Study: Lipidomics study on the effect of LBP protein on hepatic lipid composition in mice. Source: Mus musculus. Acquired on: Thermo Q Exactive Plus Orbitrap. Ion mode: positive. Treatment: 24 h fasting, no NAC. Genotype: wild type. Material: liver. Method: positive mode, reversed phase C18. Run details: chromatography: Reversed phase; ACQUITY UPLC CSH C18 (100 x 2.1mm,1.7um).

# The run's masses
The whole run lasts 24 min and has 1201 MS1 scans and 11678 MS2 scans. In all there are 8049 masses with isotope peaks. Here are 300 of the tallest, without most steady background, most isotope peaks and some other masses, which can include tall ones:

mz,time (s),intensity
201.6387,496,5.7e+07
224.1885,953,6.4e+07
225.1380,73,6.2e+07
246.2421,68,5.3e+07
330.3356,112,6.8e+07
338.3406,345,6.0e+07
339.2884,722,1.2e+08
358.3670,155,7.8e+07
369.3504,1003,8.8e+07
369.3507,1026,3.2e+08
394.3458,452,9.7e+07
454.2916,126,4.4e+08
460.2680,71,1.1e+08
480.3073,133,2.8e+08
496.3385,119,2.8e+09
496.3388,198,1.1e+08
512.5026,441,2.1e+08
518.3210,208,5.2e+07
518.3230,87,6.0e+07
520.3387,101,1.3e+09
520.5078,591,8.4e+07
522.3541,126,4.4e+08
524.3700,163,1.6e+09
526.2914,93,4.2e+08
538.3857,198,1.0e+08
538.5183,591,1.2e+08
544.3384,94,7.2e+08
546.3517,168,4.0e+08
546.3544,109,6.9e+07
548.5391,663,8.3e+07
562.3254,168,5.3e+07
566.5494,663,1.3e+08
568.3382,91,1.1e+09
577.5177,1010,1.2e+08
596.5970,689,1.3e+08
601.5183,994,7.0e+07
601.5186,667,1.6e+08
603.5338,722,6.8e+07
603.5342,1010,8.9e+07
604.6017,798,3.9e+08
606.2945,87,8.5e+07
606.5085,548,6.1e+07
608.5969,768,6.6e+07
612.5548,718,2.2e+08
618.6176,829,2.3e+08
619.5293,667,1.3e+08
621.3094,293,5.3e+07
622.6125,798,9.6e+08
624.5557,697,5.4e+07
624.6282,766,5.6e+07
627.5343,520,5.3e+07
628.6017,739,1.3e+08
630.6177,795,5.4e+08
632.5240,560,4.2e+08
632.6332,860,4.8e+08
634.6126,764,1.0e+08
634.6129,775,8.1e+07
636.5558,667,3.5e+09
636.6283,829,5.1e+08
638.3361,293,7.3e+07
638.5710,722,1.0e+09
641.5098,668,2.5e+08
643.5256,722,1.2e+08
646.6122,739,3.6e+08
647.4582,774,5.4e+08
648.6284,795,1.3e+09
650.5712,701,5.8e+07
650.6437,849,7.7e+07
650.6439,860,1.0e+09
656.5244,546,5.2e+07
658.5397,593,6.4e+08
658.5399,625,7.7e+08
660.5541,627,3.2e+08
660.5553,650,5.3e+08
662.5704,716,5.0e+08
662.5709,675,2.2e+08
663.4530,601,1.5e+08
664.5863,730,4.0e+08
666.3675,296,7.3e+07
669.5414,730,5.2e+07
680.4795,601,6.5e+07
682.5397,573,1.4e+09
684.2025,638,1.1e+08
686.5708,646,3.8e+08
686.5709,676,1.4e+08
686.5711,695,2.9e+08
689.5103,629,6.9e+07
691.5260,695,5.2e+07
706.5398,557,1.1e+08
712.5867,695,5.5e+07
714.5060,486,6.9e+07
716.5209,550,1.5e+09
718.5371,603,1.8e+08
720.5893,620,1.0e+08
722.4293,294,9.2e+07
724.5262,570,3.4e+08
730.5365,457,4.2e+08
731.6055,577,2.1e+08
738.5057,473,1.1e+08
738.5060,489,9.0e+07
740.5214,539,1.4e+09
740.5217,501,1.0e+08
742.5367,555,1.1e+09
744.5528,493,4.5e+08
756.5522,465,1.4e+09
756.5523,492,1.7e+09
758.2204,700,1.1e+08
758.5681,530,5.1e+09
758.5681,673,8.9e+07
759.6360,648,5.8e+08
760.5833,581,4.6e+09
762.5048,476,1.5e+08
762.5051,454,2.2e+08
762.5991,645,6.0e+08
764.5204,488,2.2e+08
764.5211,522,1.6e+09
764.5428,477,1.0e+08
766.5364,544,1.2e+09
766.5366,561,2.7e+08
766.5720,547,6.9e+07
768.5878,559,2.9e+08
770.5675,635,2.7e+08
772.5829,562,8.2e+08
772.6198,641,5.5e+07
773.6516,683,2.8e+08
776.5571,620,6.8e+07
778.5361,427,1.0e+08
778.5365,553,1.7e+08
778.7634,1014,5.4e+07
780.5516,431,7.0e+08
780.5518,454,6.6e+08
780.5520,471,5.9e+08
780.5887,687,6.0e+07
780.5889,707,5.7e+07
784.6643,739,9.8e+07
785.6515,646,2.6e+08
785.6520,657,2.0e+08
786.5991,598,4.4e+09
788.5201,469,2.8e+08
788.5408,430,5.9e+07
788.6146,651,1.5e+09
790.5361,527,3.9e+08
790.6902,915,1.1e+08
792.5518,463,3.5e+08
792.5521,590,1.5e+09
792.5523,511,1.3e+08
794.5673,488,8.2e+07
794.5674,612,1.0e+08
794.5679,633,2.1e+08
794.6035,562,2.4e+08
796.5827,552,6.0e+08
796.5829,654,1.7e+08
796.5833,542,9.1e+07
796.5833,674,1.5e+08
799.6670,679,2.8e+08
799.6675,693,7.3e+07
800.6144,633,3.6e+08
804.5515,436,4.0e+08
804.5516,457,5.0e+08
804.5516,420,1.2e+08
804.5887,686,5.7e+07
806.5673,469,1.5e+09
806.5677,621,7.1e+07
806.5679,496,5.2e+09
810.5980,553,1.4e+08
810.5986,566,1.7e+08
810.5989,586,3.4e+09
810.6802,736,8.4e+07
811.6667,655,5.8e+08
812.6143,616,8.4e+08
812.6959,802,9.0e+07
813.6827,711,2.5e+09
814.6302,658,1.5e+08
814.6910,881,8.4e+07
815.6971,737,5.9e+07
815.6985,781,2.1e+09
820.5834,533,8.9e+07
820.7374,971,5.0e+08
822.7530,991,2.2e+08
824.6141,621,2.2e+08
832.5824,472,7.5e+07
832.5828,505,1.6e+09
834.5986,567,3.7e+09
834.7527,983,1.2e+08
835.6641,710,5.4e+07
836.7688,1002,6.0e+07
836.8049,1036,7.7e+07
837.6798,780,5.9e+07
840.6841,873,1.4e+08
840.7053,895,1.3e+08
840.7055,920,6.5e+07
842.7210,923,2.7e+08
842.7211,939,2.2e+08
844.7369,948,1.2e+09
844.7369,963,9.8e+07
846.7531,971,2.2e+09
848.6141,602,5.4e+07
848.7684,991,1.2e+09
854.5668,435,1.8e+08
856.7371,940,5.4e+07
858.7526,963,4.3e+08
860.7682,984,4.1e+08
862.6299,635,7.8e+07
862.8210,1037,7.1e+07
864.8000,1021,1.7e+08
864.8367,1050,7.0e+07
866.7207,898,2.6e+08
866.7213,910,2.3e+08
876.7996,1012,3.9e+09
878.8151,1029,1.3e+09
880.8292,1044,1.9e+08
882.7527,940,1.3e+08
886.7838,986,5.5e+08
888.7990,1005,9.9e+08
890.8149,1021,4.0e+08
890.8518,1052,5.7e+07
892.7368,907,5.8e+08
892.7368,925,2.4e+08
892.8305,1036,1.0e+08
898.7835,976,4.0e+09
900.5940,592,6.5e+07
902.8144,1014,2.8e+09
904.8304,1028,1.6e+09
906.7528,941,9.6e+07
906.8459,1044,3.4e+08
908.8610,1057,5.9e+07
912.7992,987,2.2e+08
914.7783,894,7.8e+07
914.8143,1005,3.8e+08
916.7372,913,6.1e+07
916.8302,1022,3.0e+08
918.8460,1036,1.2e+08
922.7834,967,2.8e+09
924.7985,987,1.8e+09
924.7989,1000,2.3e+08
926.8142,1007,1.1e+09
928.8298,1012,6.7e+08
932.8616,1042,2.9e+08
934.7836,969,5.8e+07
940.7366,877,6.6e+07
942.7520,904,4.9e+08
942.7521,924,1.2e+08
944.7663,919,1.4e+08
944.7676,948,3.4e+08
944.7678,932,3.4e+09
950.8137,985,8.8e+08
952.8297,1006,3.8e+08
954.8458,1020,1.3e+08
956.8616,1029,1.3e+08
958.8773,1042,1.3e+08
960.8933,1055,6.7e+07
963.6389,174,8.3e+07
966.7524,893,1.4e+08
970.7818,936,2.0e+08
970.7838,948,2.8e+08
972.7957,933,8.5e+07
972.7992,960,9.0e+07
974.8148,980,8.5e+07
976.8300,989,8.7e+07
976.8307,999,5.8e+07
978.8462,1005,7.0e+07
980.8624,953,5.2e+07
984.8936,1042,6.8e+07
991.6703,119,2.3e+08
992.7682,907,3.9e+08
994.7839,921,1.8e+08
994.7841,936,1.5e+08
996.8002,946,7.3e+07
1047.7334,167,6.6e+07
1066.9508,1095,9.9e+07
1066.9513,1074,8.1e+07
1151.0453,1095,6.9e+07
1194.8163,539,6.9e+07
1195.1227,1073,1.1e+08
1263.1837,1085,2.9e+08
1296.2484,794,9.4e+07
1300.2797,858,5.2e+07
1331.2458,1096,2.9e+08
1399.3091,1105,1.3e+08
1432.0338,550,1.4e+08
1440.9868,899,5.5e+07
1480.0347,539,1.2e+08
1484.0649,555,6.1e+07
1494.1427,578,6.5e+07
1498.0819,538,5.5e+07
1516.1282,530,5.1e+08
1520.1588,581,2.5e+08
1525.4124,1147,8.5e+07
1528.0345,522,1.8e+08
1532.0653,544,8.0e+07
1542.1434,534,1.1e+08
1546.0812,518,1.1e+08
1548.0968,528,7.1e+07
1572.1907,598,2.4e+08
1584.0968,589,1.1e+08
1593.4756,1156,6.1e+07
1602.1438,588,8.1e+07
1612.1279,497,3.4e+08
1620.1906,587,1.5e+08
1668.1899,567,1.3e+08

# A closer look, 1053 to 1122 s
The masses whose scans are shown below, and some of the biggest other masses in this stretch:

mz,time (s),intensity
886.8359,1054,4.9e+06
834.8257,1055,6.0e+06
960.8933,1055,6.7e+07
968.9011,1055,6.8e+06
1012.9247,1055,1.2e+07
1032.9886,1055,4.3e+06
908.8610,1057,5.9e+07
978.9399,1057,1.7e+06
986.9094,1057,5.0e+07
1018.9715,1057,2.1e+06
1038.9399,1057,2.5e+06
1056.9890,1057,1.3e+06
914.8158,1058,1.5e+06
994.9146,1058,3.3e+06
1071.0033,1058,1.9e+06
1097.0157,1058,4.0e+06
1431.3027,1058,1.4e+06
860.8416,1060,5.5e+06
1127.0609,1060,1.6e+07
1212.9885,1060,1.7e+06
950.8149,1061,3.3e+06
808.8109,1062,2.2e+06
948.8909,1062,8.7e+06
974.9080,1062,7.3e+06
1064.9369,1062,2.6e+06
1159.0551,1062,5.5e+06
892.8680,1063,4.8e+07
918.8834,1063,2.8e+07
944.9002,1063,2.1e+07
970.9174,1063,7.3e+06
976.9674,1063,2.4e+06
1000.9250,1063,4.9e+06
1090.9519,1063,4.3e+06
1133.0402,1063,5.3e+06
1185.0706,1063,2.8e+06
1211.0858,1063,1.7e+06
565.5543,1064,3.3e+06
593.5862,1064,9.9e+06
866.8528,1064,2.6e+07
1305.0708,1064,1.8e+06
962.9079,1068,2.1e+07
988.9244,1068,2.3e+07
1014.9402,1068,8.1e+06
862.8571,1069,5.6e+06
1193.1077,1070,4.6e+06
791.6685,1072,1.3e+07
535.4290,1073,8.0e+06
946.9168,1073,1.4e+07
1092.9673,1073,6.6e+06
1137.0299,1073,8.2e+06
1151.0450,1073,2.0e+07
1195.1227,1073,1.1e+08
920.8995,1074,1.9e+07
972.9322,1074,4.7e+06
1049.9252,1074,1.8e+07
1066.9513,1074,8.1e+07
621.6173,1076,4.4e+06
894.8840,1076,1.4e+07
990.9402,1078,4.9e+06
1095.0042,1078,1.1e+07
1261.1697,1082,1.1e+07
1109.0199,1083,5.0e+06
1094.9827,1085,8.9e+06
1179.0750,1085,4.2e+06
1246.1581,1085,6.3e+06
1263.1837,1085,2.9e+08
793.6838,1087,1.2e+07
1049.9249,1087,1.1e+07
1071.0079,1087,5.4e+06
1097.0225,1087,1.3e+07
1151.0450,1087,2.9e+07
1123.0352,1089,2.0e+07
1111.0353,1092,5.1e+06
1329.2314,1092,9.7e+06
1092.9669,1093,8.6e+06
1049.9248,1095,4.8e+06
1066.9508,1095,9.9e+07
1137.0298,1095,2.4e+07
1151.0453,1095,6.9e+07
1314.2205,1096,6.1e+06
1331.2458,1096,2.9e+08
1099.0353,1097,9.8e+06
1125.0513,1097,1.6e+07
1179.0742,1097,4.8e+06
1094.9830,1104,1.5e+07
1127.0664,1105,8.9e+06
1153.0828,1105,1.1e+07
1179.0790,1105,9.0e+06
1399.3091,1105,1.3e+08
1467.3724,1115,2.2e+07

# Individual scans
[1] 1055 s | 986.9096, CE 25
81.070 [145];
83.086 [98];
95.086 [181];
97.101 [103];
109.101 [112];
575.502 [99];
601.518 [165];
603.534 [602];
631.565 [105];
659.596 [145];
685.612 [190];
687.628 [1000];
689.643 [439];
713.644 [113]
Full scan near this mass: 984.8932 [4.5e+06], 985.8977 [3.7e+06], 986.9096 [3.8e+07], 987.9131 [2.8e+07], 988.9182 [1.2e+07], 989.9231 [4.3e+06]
Lipid: TG 60:3 (C63H116O6, [M+NH4]+). Sum composition; the individual chains are not resolved.
Assigned peaks: 81.070 = C6H9+ | 83.086 = C6H11+ | 95.086 = C7H11+ | 97.101 = C7H13+ | 109.101 = C8H13+ | 575.502 = C37H67O4+ | 601.518 = C39H69O4+ | 603.534 = C39H71O4+ | 631.565 = C41H75O4+ | 659.596 = C43H79O4+ | 685.612 = C45H81O4+ | 687.628 = C45H83O4+ | 689.643 = C45H85O4+ | 713.644 = C47H85O4+

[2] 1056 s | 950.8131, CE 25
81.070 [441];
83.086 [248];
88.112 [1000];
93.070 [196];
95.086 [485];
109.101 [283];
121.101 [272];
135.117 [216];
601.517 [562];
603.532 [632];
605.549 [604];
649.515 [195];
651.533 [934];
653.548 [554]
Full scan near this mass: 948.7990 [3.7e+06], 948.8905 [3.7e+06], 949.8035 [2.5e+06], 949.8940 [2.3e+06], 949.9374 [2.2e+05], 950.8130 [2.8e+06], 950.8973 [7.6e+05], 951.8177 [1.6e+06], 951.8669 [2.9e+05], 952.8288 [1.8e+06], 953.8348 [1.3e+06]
Ion formula C61H108NO6+; adduct and structure open. (p = 0.98). Class: Glycerolipids.
Assigned peaks: 81.070 = C6H9+ | 83.086 = C6H11+ | 93.070 = C7H9+ | 95.086 = C7H11+ | 109.101 = C8H13+ | 121.101 = C9H13+ | 135.117 = C10H15+ | 605.549 = C39H73O4+ | 651.533 = C43H71O4+

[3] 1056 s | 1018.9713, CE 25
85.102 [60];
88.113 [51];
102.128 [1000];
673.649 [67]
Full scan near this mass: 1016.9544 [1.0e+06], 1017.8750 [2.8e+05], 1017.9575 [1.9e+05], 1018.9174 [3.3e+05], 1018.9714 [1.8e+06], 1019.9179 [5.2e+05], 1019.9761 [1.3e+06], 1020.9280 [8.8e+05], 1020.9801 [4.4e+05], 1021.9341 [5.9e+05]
Tentative composition C65H128NO6+. (p = 0.88). Class: Glycerolipids.
Assigned peaks: 85.102 = C6H13+ | 673.649 = C45H85O3+

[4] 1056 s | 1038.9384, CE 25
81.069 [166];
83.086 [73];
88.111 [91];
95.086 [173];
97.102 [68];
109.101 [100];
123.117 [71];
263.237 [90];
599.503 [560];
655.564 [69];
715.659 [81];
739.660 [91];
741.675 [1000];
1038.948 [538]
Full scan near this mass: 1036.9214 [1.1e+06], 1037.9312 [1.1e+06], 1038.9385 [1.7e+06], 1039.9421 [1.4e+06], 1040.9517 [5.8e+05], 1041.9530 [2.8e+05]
Ion formula C67H124NO6+; adduct and structure open. (p = 0.96). Class: Glycerolipids.
Assigned peaks: 81.069 = C6H9+ | 83.086 = C6H11+ | 95.086 = C7H11+ | 97.102 = C7H13+ | 109.101 = C8H13+ | 123.117 = C9H15+ | 263.237 = C18H31O+ | 599.503 = C39H67O4+ | 655.564 = C43H75O4+ | 715.659 = C47H87O4+ | 739.660 = C49H87O4+ | 741.675 = C49H89O4+ | 1038.948 = C67H124NO6+ precursor

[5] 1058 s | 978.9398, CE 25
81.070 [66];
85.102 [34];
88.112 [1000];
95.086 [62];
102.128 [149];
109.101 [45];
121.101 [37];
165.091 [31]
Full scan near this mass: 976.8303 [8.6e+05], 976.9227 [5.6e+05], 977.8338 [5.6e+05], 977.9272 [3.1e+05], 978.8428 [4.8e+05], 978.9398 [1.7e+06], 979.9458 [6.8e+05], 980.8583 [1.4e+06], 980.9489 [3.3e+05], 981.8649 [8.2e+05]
Ion formula C62H124NO6+; adduct and structure open. (p = 0.94). Class: Glycerolipids. This scan alone may not settle the call.
Assigned peaks: 81.070 = C6H9+ | 95.086 = C7H11+ | 109.101 = C8H13+

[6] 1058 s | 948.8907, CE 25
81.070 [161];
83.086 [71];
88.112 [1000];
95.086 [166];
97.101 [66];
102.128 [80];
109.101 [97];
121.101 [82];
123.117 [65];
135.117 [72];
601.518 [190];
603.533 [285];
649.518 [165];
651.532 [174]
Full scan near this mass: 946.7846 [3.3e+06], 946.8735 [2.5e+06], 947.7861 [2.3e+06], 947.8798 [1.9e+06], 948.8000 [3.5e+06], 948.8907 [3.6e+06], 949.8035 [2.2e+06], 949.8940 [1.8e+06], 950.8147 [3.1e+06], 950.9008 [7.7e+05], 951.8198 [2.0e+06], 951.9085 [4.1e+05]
Tentative composition C60H118NO6+. (p = 0.89). Class: Glycerolipids. This scan alone may not settle the call.
Assigned peaks: 81.070 = C6H9+ | 83.086 = C6H11+ | 95.086 = C7H11+ | 97.101 = C7H13+ | 109.101 = C8H13+ | 121.101 = C9H13+ | 123.117 = C9H15+ | 135.117 = C10H15+

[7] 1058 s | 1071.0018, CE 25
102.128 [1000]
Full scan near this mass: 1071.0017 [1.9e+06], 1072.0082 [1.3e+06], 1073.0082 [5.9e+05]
Tentative composition C69H132NO6+. (p = 0.72) Class: Glycerolipids.

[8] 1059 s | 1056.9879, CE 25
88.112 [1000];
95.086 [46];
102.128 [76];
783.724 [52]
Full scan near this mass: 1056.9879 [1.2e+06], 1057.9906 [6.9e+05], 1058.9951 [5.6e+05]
Tentative composition C68H130NO6+. (p = 0.88). Class: Glycerolipids.
Assigned peaks: 95.086 = C7H11+ | 783.724 = C52H95O4+

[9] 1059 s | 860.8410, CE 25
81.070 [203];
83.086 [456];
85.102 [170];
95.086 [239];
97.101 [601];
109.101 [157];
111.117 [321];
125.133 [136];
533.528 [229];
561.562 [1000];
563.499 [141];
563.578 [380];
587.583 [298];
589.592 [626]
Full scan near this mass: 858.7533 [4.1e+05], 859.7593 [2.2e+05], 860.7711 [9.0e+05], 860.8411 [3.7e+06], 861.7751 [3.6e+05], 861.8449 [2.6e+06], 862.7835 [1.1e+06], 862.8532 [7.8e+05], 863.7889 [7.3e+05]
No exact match. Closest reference: TG 54:2 ([M+NH4]+ 904.8328), shifted by -43.9898 (-CO2). That gives C56H106O4 ([M+NH4]+). The scaffold is a hypothesis.
Assigned peaks: 95.086 = C7H11+ | 97.101 = C7H13+ | 109.101 = C8H13+ | 111.117 = C8H15+ | 125.133 = C9H17+ | 533.528 = C36H69O2+ | 561.562 = C38H73O2+ | 563.578 = C38H75O2+ | 589.592 = C40H77O2+

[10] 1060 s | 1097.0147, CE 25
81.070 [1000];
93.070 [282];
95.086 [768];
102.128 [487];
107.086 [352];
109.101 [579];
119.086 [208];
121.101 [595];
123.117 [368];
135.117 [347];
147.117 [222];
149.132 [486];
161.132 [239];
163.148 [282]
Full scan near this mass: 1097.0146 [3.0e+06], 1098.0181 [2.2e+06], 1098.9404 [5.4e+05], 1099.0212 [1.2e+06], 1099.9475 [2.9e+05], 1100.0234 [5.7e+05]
Fragments with one fitting formula: 163.148 C12H19+, 161.132 C12H17+, 149.132 C11H17+, 147.117 C11H15+, 135.117 C10H15+, 123.117 C9H15+, 121.101 C9H13+, 119.086 C9H11+, 109.101 C8H13+, 107.086 C8H11+, 102.128 C6H16N+, 95.086 C7H11+, 93.070 C7H9+, 81.070 C6H9+.

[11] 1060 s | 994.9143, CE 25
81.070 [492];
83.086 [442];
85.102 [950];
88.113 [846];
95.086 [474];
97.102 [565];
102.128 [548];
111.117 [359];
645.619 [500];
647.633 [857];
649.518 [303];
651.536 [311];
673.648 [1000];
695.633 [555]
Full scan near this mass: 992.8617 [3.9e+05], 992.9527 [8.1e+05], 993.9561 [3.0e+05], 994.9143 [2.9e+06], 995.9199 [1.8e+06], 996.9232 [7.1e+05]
Tentative composition C65H120NO5+. (p = 0.66).
Assigned peaks: 81.070 = C6H9+ | 83.086 = C6H11+ | 85.102 = C6H13+ | 95.086 = C7H11+ | 97.102 = C7H13+ | 111.117 = C8H15+ | 645.619 = C43H81O3+ | 647.633 = C43H83O3+ | 673.648 = C45H85O3+ | 695.633 = C47H83O3+

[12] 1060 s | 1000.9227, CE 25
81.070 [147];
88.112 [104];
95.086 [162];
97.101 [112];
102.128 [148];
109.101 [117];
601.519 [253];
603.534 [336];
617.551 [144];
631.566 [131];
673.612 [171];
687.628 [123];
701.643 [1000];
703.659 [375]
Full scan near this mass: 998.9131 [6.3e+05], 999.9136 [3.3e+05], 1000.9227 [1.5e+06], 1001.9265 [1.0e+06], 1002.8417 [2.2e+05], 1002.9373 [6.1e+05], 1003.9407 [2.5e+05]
Ion formula C64H122NO6+; adduct and structure open. (p = 0.99). Class: Glycerolipids.
Assigned peaks: 81.070 = C6H9+ | 95.086 = C7H11+ | 97.101 = C7H13+ | 109.101 = C8H13+ | 601.519 = C39H69O4+ | 603.534 = C39H71O4+ | 617.551 = C40H73O4+ | 631.566 = C41H75O4+ | 673.612 = C44H81O4+ | 687.628 = C45H83O4+ | 701.643 = C46H85O4+ | 703.659 = C46H87O4+

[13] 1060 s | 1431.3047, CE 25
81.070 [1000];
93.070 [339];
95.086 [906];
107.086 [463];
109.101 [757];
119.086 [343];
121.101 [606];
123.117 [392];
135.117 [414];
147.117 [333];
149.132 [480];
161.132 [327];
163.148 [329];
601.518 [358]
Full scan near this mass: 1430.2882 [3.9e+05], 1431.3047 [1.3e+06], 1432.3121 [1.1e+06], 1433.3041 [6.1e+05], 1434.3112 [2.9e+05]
Fragments with one fitting formula: 163.148 C12H19+, 161.132 C12H17+, 149.132 C11H17+, 147.117 C11H15+, 135.117 C10H15+, 123.117 C9H15+, 121.101 C9H13+, 119.086 C9H11+, 109.101 C8H13+, 107.086 C8H11+, 95.086 C7H11+, 93.070 C7H9+, 81.070 C6H9+.

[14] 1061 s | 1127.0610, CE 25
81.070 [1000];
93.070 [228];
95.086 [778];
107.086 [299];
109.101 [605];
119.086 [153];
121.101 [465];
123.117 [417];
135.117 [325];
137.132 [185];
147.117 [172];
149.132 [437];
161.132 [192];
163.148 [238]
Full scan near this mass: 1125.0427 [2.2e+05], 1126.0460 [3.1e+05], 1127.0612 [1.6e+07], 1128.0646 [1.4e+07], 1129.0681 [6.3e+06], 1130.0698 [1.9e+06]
Tentative composition C80H136NO+. (p = 0.62).
Chance of each structure for C80H132O [M+NH4]+: Dolichol-16, CC(C)=CCCC(C)=CCCC(C)=CCCC(C)=CCCC(C)=CCCC(C)=CCCC(C)=CCCC(C)=CCCC(C)=CCCC(C)=CCCC(C)=CCCC(C)=CCCC(C)=CCCC(C)=CCCC(C)=CCCC(C)CCO, p=29% | other, p=71%
Assigned peaks: 81.070 = C6H9+ | 93.070 = C7H9+ | 95.086 = C7H11+ | 107.086 = C8H11+ | 109.101 = C8H13+ | 119.086 = C9H11+ | 121.101 = C9H13+ | 123.117 = C9H15+ | 135.117 = C10H15+ | 137.132 = C10H17+ | 147.117 = C11H15+ | 149.132 = C11H17+ | 161.132 = C12H17+ | 163.148 = C12H19+

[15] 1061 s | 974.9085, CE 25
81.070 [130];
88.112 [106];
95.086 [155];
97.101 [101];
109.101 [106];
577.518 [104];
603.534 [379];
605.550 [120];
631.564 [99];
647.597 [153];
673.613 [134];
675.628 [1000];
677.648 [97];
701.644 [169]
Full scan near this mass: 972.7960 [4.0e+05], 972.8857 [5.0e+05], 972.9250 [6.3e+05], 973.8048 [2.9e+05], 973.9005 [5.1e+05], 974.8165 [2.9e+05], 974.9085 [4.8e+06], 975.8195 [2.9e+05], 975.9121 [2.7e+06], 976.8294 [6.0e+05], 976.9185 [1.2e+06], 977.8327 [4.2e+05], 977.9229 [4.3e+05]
Ion formula C62H120NO6+; adduct and structure open. (p = 0.99). Class: Glycerolipids.
Assigned peaks: 81.070 = C6H9+ | 95.086 = C7H11+ | 97.101 = C7H13+ | 109.101 = C8H13+ | 577.518 = C37H69O4+ | 603.534 = C39H71O4+ | 605.550 = C39H73O4+ | 631.564 = C41H75O4+ | 647.597 = C42H79O4+ | 673.613 = C44H81O4+ | 675.628 = C44H83O4+ | 677.648 = C44H85O4+ | 701.644 = C46H85O4+

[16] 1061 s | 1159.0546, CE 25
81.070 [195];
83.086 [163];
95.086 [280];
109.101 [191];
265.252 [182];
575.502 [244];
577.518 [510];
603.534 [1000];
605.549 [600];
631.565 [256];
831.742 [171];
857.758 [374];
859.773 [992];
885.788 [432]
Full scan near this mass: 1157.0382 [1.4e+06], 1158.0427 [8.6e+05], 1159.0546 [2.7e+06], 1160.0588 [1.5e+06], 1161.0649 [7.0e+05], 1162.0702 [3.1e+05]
Ion formula C73H140NO8+; adduct and structure open. (p = 0.92). Class: Glycerolipids.
Assigned peaks: 81.070 = C6H9+ | 83.086 = C6H11+ | 95.086 = C7H11+ | 109.101 = C8H13+ | 831.742 = C53H99O6+ | 857.758 = C55H101O6+ | 859.773 = C55H103O6+ | 885.788 = C57H105O6+

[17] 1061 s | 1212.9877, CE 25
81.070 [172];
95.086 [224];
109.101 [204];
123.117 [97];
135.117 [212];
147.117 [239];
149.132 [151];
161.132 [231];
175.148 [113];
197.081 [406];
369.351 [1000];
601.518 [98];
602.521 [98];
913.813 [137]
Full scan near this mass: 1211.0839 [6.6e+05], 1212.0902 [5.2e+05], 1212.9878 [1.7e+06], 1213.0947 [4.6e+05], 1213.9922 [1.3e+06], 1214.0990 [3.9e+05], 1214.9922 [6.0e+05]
Fragments with one fitting formula: 161.132 C12H17+, 149.132 C11H17+, 147.117 C11H15+, 135.117 C10H15+, 123.117 C9H15+, 109.101 C8H13+, 95.086 C7H11+, 81.070 C6H9+.

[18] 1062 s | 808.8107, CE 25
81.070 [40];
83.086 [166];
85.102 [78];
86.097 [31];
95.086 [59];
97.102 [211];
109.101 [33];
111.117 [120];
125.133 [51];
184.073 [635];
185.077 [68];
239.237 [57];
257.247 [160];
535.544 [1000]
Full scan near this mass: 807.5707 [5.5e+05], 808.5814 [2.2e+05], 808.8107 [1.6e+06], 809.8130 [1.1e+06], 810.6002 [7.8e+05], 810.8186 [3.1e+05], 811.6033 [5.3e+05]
Fragments with one fitting formula: 125.133 C9H17+, 111.117 C8H15+, 97.102 C7H13+, 95.086 C7H11+, 85.102 C6H13+, 83.086 C6H11+.

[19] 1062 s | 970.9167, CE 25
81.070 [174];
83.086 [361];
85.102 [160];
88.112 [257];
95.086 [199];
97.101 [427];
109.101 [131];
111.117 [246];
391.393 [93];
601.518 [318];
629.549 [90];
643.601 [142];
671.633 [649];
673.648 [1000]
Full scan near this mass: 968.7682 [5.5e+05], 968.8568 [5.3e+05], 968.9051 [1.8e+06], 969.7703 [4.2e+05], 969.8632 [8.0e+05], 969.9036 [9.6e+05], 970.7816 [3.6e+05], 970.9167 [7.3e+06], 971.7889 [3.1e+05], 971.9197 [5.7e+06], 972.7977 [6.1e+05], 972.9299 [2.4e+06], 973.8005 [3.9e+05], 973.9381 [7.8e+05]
Formula only (level 4): ion C63H120NO5+; adduct uncertain.
Assigned peaks: 81.070 = C6H9+ | 83.086 = C6H11+ | 85.102 = C6H13+ | 88.112 = C5H14N+ | 95.086 = C7H11+ | 97.101 = C7H13+ | 109.101 = C8H13+ | 111.117 = C8H15+ | 391.393 = C27H51O+ | 601.518 = C39H69O4+ | 629.549 = C41H73O4+ | 643.601 = C43H79O3+ | 671.633 = C45H83O3+ | 673.648 = C45H85O3+

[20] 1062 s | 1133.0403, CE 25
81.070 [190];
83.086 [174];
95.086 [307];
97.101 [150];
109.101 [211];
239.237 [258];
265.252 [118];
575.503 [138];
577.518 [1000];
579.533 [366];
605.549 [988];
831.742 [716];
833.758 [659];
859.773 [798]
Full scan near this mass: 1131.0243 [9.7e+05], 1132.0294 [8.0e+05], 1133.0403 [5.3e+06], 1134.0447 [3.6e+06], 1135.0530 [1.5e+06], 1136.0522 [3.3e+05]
Tentative composition C71H138NO8+. (p = 0.55). Class: Glycerolipids.
Chance of each structure for C71H134O8 [M+NH4]+: CCCCCCCCC=CCCCCCCCC(=O)OCC(COC(=O)CCCCCCCCCCCCCCC)OC(=O)CCCCCCCCCCC(CCCCCC)OC(=O)CCCCCCCCCCCCCCC, p=15% | CCCCCCCCC=CCCCCCCCC(=O)OCC(COC(=O)CCCCCCCCCCCCCCCCC)OC(=O)CCCCCCCCC(CCCCCC)OC(=O)CCCCCCCCCCCCCCC, p=7% | CCCCCCCCC=CCCCCCCCC(=O)OCC(COC(=O)CCCCCCCCCCCCCCC)OC(=O)CCCCCCCC(CCCCCCCCC)OC(=O)CCCCCCCCCCCCCCC, p=4% | other, p=74%
Assigned peaks: 81.070 = C6H9+ | 83.086 = C6H11+ | 95.086 = C7H11+ | 97.101 = C7H13+ | 109.101 = C8H13+ | 239.237 = C16H31O+ | 265.252 = C18H33O+ | 831.742 = C53H99O6+ | 833.758 = C53H101O6+ | 859.773 = C55H103O6+

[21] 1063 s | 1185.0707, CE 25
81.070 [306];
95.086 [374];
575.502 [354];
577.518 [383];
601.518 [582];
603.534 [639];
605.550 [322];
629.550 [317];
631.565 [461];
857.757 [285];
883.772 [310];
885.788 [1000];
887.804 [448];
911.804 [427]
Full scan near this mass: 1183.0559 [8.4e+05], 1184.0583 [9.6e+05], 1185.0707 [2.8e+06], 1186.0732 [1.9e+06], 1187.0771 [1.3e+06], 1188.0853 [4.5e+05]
Fragments with one fitting formula: 95.086 C7H11+, 81.070 C6H9+.

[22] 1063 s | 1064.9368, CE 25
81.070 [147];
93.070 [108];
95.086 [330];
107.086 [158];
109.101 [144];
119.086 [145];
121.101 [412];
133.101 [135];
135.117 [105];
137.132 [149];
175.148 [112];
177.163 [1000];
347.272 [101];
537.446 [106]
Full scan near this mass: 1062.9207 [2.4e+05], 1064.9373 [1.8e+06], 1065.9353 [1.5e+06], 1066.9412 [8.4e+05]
Fragments with one fitting formula: 137.132 C10H17+, 135.117 C10H15+, 133.101 C10H13+, 121.101 C9H13+, 119.086 C9H11+, 109.101 C8H13+, 107.086 C8H11+, 95.086 C7H11+, 93.070 C7H9+, 81.070 C6H9+.

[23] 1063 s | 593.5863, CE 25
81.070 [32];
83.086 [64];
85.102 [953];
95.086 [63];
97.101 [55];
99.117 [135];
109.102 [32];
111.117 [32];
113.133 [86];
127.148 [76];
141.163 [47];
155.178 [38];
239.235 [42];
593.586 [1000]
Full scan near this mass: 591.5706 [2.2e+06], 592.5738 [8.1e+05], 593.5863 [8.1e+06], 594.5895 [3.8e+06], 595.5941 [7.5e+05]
Ranked ion formulas (unconfirmed): C39H77O3+, score 0.86. Top candidate: [M+H]+ of C39H76O3. If C39H77O3+: peaks explained: 141.163 C10H21+, 127.148 C9H19+, 113.133 C8H17+, 99.117 C7H15+, 97.101 C7H13+, 95.086 C7H11+, 85.102 C6H13+, 83.086 C6H11+.

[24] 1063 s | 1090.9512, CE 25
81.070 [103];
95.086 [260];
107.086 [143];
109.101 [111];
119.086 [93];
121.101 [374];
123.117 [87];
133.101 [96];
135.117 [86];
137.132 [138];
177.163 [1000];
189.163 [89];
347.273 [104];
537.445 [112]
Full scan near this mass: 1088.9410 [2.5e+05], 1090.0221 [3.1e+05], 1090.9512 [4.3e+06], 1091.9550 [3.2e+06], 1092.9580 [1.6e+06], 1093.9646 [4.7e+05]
Fragments with one fitting formula: 137.132 C10H17+, 135.117 C10H15+, 133.101 C10H13+, 123.117 C9H15+, 121.101 C9H13+, 119.086 C9H11+, 109.101 C8H13+, 107.086 C8H11+, 95.086 C7H11+, 81.070 C6H9+.

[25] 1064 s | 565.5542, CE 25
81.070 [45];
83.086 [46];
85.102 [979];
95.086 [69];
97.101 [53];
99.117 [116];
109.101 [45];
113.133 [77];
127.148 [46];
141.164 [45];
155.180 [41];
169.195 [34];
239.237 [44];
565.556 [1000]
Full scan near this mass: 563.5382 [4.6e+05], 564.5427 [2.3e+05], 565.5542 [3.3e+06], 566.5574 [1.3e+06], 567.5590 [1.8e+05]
Ranked ion formulas (unconfirmed): C37H73O3+, score 0.89. Top candidate: [M+H]+ of C37H72O3. If C37H73O3+: assigned product ions: 239.237 C16H31O+, 155.180 C11H23+, 141.164 C10H21+, 127.148 C9H19+, 113.133 C8H17+, 109.101 C8H13+, 99.117 C7H15+, 97.101 C7H13+, 95.086 C7H11+, 85.102 C6H13+, 83.086 C6H11+, 81.070 C6H9+.

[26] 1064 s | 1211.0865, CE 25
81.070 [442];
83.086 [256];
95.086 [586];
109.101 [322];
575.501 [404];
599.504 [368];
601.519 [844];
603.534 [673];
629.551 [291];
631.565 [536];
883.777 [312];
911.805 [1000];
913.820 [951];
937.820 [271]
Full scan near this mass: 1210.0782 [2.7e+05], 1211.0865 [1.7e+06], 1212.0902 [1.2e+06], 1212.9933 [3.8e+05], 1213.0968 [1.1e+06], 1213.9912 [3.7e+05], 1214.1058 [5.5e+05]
Ion C77H144NO8+, likely [M+NH4]+ of C77H140O8; structure open. (p = 0.86).
Assigned peaks: 81.070 = C6H9+ | 83.086 = C6H11+ | 95.086 = C7H11+ | 109.101 = C8H13+ | 883.777 = C57H103O6+ | 911.805 = C59H107O6+ | 913.820 = C59H109O6+ | 937.820 = C61H109O6+

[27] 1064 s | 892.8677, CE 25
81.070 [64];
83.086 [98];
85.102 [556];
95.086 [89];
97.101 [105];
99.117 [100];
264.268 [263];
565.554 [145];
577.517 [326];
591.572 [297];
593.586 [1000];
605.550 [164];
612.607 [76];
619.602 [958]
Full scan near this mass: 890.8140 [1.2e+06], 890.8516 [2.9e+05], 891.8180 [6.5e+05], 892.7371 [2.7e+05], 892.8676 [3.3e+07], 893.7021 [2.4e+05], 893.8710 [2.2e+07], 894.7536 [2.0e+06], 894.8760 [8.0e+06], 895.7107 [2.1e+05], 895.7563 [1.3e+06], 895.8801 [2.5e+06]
[M+NH4]+ of C57H110O5. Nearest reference: TG O-54:1; the fit is partial. Only the total of carbons and double bonds is known. Belongs to ether triacylglycerol.
Assigned peaks: 83.086 = C6H11+ | 85.102 = C6H13+ | 95.086 = C7H11+ | 97.101 = C7H13+ | 99.117 = C7H15+ | 593.586 = C39H77O3+ | 619.602 = C41H79O3+

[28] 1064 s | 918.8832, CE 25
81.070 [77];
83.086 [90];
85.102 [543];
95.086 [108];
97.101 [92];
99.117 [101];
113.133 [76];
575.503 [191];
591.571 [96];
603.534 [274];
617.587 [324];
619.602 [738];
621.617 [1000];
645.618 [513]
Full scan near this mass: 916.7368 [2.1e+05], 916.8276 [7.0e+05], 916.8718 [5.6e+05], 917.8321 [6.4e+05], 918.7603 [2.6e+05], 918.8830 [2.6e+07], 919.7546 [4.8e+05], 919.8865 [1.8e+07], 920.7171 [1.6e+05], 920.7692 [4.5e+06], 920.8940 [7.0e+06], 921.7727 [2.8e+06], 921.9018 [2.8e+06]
Ion formula C59H116NO5+; adduct and structure open. (p = 0.94). Class: Glycerolipids.
Assigned peaks: 81.070 = C6H9+ | 83.086 = C6H11+ | 85.102 = C6H13+ | 95.086 = C7H11+ | 97.101 = C7H13+ | 99.117 = C7H15+ | 113.133 = C8H17+ | 591.571 = C39H75O3+ | 617.587 = C41H77O3+ | 619.602 = C41H79O3+ | 621.617 = C41H81O3+ | 645.618 = C43H81O3+

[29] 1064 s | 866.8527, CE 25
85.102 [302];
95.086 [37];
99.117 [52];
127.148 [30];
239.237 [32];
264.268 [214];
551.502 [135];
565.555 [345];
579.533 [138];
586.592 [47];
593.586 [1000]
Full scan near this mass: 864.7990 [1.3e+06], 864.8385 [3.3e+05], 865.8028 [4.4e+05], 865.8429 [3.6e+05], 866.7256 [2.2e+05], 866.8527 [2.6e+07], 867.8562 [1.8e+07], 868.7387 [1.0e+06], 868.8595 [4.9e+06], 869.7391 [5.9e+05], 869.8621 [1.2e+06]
Tentative composition C55H112NO5+. (p = 0.90). Class: Glycerolipids.
Assigned peaks: 85.102 = C6H13+ | 99.117 = C7H15+ | 264.268 = C18H34N+ | 565.555 = C37H73O3+ | 593.586 = C39H77O3+

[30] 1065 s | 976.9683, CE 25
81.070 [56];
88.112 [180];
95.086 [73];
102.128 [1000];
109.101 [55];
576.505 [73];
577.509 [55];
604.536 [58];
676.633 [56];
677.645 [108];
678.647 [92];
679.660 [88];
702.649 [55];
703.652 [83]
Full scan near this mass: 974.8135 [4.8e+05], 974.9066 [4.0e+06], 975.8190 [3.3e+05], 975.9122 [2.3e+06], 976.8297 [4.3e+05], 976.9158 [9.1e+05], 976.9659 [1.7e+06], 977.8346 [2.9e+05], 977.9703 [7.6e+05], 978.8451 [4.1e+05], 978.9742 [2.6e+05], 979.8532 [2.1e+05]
Fragments with one fitting formula: 109.101 C8H13+, 102.128 C6H16N+, 95.086 C7H11+, 88.112 C5H14N+, 81.070 C6H9+.

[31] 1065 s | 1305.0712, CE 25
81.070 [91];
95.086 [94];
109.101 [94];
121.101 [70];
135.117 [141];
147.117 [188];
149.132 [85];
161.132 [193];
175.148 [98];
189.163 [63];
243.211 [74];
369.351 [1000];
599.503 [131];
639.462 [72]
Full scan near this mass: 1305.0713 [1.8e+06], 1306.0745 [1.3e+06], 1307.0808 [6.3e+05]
Fragments with one fitting formula: 161.132 C12H17+, 149.132 C11H17+, 147.117 C11H15+, 135.117 C10H15+, 121.101 C9H13+, 109.101 C8H13+, 95.086 C7H11+, 81.070 C6H9+.

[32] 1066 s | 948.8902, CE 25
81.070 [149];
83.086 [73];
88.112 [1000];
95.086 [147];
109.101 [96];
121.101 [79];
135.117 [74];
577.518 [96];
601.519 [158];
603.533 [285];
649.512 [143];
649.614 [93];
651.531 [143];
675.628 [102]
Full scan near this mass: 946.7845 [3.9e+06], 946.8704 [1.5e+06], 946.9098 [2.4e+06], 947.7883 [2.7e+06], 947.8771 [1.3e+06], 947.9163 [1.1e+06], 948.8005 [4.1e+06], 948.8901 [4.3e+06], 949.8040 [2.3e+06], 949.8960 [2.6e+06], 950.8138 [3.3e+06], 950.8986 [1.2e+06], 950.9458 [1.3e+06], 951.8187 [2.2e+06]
Tentative composition C60H118NO6+. (p = 0.89). Class: Glycerolipids. This scan alone may not settle the call.
Assigned peaks: 81.070 = C6H9+ | 83.086 = C6H11+ | 95.086 = C7H11+ | 109.101 = C8H13+ | 121.101 = C9H13+ | 135.117 = C10H15+ | 577.518 = C37H69O4+ | 649.614 = C42H81O4+ | 675.628 = C44H83O4+

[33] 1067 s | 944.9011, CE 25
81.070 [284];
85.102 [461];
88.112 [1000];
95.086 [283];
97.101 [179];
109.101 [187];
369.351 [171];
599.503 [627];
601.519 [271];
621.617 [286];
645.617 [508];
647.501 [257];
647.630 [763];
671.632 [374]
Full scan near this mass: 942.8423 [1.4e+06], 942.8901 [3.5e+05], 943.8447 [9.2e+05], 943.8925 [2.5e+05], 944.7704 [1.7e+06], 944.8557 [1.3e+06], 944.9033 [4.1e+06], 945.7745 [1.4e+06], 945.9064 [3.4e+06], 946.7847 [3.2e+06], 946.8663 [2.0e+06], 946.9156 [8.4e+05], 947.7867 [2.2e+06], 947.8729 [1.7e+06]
Tentative composition C61H118NO5+. (p = 0.87).
Assigned peaks: 81.070 = C6H9+ | 85.102 = C6H13+ | 95.086 = C7H11+ | 97.101 = C7H13+ | 109.101 = C8H13+ | 369.351 = C27H45+ | 621.617 = C41H81O3+ | 645.617 = C43H81O3+ | 671.632 = C45H83O3+

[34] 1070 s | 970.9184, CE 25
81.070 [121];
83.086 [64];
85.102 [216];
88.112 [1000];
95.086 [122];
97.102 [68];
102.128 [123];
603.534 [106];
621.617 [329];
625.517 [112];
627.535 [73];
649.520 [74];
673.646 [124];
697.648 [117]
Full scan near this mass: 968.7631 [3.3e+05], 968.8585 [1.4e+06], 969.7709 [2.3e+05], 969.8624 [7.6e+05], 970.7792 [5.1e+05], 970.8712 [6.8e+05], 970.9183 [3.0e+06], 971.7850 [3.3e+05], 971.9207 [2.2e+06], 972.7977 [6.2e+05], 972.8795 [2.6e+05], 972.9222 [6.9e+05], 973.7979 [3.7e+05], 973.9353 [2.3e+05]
Fragments with one fitting formula: 102.128 C6H16N+, 97.102 C7H13+, 95.086 C7H11+, 88.112 C5H14N+, 85.102 C6H13+, 83.086 C6H11+, 81.070 C6H9+.

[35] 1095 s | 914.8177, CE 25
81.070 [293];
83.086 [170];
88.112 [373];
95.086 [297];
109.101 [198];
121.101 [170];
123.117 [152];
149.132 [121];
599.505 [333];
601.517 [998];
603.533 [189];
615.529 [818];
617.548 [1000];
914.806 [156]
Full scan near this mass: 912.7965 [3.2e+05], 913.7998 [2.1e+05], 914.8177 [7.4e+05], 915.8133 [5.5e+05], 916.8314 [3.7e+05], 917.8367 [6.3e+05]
Ion formula C58H108NO6+; adduct and structure open. (p = 1.00). Class: Glycerolipids.
Assigned peaks: 81.070 = C6H9+ | 83.086 = C6H11+ | 95.086 = C7H11+ | 109.101 = C8H13+ | 121.101 = C9H13+ | 123.117 = C9H15+ | 149.132 = C11H17+ | 599.505 = C39H67O4+ | 601.517 = C39H69O4+ | 603.533 = C39H71O4+

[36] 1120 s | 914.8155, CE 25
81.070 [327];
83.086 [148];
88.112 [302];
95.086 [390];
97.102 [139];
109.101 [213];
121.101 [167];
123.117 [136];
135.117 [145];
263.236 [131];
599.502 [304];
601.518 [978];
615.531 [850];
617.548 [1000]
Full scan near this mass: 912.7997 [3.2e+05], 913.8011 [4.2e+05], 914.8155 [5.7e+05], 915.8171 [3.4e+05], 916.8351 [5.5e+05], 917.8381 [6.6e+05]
Ion formula C58H108NO6+; adduct and structure open. (p = 1.00). Class: Glycerolipids.
Assigned peaks: 81.070 = C6H9+ | 83.086 = C6H11+ | 95.086 = C7H11+ | 97.102 = C7H13+ | 109.101 = C8H13+ | 121.101 = C9H13+ | 123.117 = C9H15+ | 135.117 = C10H15+ | 263.236 = C18H31O+ | 599.502 = C39H67O4+ | 601.518 = C39H69O4+

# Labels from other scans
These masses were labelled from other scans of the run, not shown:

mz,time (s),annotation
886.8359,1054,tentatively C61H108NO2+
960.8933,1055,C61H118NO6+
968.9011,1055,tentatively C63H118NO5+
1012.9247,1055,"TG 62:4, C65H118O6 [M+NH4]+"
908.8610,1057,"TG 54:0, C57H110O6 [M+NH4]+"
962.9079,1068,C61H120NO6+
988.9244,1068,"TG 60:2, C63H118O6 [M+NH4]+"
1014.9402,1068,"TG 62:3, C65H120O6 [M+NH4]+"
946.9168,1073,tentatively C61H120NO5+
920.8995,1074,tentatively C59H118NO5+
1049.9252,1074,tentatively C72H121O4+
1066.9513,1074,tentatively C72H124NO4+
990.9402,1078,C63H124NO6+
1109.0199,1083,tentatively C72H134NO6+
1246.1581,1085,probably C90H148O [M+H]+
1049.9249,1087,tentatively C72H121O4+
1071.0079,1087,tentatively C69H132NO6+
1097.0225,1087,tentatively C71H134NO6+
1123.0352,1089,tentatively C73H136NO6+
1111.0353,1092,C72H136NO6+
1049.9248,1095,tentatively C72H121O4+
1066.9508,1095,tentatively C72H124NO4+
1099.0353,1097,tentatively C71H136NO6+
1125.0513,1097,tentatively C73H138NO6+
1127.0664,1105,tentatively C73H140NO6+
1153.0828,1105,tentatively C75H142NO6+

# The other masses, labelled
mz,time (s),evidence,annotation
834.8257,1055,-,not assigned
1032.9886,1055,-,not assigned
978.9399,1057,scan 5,probably C62H124NO6+
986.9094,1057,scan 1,"TG 60:3, C63H116O6 [M+NH4]+"
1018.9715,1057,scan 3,tentatively C65H128NO6+
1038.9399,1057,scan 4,C67H124NO6+
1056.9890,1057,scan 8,tentatively C68H130NO6+
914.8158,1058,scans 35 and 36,C58H108NO6+
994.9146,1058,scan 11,tentatively C65H120NO5+
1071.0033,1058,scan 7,tentatively C69H132NO6+
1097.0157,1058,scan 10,not assigned
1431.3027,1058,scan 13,not assigned
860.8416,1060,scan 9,probably C56H106O4 [M+NH4]+
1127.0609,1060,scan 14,tentatively C80H136NO+
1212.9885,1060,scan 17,not assigned
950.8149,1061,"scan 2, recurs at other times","C61H108NO6+ (perhaps background, or a peak's tail)"
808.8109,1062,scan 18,not assigned
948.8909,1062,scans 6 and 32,tentatively C60H118NO6+
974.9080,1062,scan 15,C62H120NO6+
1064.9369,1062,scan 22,not assigned
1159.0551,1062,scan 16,C73H140NO8+
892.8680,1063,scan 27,"tentatively TG O-54:1 or an isomer, C57H110O5 [M+NH4]+"
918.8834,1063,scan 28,C59H116NO5+
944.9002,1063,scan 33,tentatively C61H118NO5+
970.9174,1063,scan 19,C63H120NO5+
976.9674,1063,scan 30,not assigned
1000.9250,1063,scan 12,C64H122NO6+
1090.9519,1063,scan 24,not assigned
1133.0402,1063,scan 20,tentatively C71H138NO8+
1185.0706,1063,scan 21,not assigned
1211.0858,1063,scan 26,probably C77H140O8 [M+NH4]+
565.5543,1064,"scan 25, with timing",probably an in-source fragment of the molecule that gives 866.8528 (tentatively C55H112NO5+)
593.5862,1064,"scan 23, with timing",probably an in-source fragment of the molecule that gives 892.8680 (tentatively TG O-54:1 or an isomer)
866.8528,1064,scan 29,tentatively C55H112NO5+
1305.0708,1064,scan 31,not assigned
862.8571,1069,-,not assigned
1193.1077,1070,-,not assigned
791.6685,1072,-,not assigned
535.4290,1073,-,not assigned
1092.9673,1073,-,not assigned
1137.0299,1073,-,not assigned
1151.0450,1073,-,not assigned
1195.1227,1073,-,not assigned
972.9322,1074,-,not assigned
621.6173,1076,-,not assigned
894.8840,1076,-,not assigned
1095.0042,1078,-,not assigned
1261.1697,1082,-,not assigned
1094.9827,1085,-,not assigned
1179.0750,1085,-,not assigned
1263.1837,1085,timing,probably [M+NH4]+ of the molecule that gives 1246.1581 (C90H148O)
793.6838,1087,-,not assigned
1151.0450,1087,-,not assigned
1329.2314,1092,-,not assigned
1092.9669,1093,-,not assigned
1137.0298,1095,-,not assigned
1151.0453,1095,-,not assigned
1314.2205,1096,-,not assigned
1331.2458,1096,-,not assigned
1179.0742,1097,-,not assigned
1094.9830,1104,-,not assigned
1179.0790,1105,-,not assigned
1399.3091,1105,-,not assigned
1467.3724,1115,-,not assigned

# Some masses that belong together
- At 1063 s, 2 masses probably come from one molecule, tentatively TG O-54:1 or an isomer (C57H110O5): 892.8680 [M+NH4]+ and 593.5862 fragment.
- At 1085 s, 2 masses probably come from one molecule, C90H148O: 1246.1581 [M+H]+ and 1263.1837 [M+NH4]+.